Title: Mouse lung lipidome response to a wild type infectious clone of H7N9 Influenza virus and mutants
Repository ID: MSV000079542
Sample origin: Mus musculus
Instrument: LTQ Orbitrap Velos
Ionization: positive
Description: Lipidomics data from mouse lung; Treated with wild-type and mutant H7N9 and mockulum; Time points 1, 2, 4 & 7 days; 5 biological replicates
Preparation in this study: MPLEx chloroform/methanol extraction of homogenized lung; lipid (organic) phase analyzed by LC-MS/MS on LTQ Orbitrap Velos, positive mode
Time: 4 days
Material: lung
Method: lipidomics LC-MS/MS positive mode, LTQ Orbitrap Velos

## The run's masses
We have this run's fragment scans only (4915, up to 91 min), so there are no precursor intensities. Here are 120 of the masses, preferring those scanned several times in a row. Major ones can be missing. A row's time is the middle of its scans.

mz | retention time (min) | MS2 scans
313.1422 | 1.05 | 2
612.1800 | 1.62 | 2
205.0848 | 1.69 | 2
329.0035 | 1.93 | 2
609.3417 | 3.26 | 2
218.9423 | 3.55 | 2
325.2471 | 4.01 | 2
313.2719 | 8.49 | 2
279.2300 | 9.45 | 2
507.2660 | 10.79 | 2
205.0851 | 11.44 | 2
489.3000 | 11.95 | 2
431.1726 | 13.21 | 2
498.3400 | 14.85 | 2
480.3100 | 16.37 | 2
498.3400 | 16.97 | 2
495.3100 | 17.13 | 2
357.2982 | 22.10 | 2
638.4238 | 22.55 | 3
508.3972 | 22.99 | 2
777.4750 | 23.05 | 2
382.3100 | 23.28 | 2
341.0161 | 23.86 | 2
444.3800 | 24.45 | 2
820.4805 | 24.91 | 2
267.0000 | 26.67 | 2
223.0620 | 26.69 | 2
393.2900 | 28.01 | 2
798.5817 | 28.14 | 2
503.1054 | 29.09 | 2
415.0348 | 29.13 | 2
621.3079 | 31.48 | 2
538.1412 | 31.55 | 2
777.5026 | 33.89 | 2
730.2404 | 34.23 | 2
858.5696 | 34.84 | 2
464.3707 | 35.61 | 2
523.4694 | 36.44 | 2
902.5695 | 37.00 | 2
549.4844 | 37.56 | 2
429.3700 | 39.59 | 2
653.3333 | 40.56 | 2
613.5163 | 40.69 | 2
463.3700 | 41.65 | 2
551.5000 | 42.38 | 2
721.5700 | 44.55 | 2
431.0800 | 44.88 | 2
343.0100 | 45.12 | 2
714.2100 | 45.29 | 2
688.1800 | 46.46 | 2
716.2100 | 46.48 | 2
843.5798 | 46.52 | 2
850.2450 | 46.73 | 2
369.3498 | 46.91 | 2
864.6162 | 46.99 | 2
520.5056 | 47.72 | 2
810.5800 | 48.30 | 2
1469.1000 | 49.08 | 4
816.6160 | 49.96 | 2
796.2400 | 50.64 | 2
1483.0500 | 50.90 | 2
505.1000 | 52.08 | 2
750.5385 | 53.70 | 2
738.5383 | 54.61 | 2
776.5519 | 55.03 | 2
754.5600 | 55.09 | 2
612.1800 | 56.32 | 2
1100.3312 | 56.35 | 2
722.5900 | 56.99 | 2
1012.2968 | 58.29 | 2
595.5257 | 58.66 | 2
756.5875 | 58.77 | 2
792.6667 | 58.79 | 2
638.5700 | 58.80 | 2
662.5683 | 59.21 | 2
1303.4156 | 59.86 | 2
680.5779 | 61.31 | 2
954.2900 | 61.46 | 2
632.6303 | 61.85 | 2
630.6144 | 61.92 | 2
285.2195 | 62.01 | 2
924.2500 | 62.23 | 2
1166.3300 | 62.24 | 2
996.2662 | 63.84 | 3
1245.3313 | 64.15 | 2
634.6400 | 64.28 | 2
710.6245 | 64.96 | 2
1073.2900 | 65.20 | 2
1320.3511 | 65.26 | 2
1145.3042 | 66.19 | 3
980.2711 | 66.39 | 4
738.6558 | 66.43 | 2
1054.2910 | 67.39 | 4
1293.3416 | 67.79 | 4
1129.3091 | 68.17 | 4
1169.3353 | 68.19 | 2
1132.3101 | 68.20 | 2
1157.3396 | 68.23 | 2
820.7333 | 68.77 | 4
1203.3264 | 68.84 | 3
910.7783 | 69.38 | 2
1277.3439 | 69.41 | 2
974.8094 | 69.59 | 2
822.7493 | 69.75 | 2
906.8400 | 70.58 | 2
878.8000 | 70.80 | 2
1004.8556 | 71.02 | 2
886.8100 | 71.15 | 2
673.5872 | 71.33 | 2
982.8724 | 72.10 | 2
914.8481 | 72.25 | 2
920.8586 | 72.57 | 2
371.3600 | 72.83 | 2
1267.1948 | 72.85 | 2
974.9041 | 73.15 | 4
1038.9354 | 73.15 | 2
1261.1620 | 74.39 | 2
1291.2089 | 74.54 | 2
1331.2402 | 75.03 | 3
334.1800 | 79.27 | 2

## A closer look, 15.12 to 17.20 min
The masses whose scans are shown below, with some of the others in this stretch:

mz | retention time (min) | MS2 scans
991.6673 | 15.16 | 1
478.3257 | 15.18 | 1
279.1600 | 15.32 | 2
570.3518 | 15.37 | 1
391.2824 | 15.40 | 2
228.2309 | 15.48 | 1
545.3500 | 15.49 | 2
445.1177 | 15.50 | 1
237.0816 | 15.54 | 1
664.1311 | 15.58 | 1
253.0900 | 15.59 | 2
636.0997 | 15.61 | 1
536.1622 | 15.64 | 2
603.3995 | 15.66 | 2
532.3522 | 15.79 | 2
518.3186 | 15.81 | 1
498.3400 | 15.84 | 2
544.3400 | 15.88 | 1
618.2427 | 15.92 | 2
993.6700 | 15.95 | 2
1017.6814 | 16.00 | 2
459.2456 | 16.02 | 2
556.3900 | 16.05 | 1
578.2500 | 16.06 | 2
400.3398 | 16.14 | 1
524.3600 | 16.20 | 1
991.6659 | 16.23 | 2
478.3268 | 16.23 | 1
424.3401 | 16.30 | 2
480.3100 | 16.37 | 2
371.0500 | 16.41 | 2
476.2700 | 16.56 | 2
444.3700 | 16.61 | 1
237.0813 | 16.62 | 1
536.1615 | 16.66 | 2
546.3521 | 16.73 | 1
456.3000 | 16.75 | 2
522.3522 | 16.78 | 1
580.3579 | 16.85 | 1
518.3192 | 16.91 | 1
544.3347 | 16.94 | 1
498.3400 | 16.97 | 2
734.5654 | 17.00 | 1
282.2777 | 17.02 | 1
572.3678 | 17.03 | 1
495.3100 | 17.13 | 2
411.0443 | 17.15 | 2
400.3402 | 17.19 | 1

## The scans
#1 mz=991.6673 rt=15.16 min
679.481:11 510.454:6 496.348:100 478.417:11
Tentative composition C48H101N2O14P2+. Another ion of the same compound would help confirm this. Estimated probability 0.60.
Annotated peaks:
  679.481 C36H73O7P2+

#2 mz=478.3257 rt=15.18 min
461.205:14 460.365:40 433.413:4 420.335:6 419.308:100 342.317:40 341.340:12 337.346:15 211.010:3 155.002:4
Tentative composition C24H49NO6P+. This scan alone may not settle the call.

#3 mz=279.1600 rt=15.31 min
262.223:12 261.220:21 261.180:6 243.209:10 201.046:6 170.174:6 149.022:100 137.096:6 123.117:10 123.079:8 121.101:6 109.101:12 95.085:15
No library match. Candidate ion formulas, none certain: C13H27O4S+ 0.38. Fragments with one fitting formula: 137.096 C9H13O+, 123.117 C9H15+, 121.101 C9H13+, 109.101 C8H13+, 95.085 C7H11+.

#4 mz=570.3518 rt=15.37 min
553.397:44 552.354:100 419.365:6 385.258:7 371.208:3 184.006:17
Ion formula C30H53NO7P+; adduct and structure open. This scan alone may not settle the call. Much of the strong signal is not assigned to this ion.

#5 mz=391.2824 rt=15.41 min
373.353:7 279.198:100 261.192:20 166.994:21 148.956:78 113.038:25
Tentative composition C24H39O4+.

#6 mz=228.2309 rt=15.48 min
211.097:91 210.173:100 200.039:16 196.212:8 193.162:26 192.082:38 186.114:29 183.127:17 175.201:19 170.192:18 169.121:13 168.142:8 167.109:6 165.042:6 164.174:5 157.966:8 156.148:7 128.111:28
Tentative composition C14H30NO+. Much of the strong signal is not assigned to this ion.

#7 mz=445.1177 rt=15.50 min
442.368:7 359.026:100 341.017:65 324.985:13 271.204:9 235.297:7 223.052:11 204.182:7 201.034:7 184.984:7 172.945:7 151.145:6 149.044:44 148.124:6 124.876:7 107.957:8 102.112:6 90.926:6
Reads as siloxane background ion. Estimated probability 0.95.

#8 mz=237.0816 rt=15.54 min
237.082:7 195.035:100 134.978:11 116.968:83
Reads as inorganic or metal-containing ion. Estimated probability 0.93.

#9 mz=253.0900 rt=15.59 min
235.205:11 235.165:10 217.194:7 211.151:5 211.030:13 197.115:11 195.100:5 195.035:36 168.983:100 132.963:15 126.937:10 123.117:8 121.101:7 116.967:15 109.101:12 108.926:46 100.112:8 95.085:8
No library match. No confident formula. Fragments with one fitting formula: 123.117 C9H15+, 121.101 C9H13+, 109.101 C8H13+, 95.085 C7H11+.

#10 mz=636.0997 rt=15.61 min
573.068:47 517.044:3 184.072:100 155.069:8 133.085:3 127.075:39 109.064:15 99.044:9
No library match. No confident formula. Fragments with one fitting formula: 109.064 C7H9O+, 99.044 C5H7O2+.

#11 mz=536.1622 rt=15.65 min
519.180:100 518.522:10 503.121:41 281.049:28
Reads as siloxane background ion. This scan alone may not settle the call. Estimated probability 0.93.

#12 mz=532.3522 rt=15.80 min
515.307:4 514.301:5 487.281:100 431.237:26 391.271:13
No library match. Candidate ion formulas, none certain: C31H51NO4P+ 0.47.

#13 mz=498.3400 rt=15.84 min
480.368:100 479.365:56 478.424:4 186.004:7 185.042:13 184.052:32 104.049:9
Tentative composition C27H48NO7+. This scan alone may not settle the call. Much of the strong signal is not assigned to this ion.

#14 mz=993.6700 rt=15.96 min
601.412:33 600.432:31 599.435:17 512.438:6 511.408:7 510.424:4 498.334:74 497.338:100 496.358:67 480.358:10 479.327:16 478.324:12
Tentative composition C48H101N2O14P2+. The selected precursor is its M+2 isotope peak. Estimated probability 0.76.

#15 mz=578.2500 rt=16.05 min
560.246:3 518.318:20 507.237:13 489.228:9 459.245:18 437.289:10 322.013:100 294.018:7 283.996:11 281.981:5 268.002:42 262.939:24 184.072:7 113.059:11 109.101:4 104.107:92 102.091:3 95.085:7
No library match. No confident formula. Fragments with one fitting formula: 113.059 C6H9O2+, 104.107 C5H14NO+, 95.085 C7H11+. Possible markers: 104.107 (choline).

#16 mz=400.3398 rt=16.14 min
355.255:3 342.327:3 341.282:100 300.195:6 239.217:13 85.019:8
Ion formula C23H46NO4+; adduct and structure open. This scan alone may not settle the call. Much of the strong signal is not assigned to this ion.

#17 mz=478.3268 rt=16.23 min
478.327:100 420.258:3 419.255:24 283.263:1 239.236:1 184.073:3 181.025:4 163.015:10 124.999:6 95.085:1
Probably LPC O-16:2, C24H48NO6P, as [M+H]+. Estimated probability 0.74.
Annotated peaks:
  95.085 C7H11+
  124.999 C2H6O4P+
  163.015 C5H8O4P+
  181.025 C5H10O5P+
  184.073 C5H15NO4P+
  239.236 C16H31O+
  283.263 C18H35O2+
  419.255 C21H40O6P+ loss of C3H9N
  478.327 precursor

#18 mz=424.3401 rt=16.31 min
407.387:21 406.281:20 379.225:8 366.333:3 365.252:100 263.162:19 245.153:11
Tentative composition C25H46NO4+. Another ion of the same compound would help confirm this. Much of the strong signal is not assigned to this ion.

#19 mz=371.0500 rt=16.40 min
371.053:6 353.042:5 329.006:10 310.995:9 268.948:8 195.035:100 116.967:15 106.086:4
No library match. Candidate ion formulas, none certain: C15H16FN2O4S2+ 0.36.

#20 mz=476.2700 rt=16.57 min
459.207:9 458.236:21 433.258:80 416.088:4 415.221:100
A weak lead: LPE 16:0, C21H44NO7P, [M+Na]+. This scan alone may not settle the call. Estimated probability 0.57.
Annotated peaks:
  415.221 C19H37NaO6P+ loss of C2H7NO

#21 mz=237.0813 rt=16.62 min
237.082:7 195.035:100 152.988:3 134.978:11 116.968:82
Reads as inorganic or metal-containing ion. Estimated probability 0.93.

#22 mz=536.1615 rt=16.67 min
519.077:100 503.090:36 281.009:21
Reads as siloxane background ion. This scan alone may not settle the call. Estimated probability 0.93.

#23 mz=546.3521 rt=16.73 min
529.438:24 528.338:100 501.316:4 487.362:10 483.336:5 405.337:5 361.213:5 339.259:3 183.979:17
Ion formula C28H53NO7P+; adduct and structure open. This scan alone may not settle the call.

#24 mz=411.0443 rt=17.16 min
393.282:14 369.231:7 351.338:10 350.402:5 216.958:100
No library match. Candidate ion formulas, none certain: C11H17N4O9P2+ 0.09.

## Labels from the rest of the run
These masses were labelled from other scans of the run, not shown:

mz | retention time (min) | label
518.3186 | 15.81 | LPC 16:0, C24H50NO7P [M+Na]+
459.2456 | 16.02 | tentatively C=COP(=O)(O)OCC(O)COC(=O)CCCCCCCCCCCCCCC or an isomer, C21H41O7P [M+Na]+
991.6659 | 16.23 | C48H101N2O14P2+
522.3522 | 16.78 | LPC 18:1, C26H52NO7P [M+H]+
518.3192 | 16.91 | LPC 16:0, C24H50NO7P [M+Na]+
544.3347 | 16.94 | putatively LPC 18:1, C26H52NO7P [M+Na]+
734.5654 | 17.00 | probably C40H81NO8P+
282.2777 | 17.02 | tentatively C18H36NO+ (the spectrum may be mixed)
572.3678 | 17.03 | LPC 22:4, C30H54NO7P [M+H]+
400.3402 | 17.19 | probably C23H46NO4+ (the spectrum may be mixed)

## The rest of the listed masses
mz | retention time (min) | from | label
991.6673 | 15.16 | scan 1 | tentatively C48H101N2O14P2+
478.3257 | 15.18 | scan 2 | tentatively C24H49NO6P+
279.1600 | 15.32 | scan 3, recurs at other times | unassigned (perhaps background, or a peak's tail)
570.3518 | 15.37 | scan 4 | probably C30H53NO7P+ (the spectrum may be mixed)
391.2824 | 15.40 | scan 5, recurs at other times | tentatively C24H39O4+ (perhaps background, or a peak's tail)
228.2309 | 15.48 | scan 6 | tentatively C14H30NO+ (the spectrum may be mixed)
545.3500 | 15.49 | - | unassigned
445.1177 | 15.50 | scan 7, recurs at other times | probably a siloxane background ion (perhaps background, or a peak's tail)
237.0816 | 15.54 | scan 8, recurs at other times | probably an inorganic or metal-containing ion (perhaps background, or a peak's tail)
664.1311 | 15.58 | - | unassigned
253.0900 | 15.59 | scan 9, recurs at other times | unassigned (perhaps background, or a peak's tail)
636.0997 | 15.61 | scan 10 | unassigned
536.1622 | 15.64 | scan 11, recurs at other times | probably a siloxane background ion (perhaps background, or a peak's tail)
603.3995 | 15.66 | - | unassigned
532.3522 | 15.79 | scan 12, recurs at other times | unassigned (perhaps background, or a peak's tail)
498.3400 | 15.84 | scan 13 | tentatively C27H48NO7+ (the spectrum may be mixed)
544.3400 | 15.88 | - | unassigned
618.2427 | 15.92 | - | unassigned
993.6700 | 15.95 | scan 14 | perhaps an isotope peak of C48H101N2O14P2+
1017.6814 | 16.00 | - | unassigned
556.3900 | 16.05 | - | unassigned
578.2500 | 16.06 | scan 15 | unassigned
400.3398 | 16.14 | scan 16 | probably C23H46NO4+ (the spectrum may be mixed)
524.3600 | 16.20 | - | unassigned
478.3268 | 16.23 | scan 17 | likely LPC O-16:2, C24H48NO6P [M+H]+
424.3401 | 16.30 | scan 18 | tentatively C25H46NO4+ (the spectrum may be mixed)
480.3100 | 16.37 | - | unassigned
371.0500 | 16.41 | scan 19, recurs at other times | unassigned (perhaps background, or a peak's tail)
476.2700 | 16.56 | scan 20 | tentatively LPE 16:0, C21H44NO7P [M+Na]+
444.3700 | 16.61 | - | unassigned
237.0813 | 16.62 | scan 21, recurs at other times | probably an inorganic or metal-containing ion (perhaps background, or a peak's tail)
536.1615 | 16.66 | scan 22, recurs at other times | probably a siloxane background ion (perhaps background, or a peak's tail)
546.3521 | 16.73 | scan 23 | probably C28H53NO7P+
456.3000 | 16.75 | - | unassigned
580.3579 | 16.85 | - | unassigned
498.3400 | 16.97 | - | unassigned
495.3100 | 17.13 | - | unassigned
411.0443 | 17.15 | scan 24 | unassigned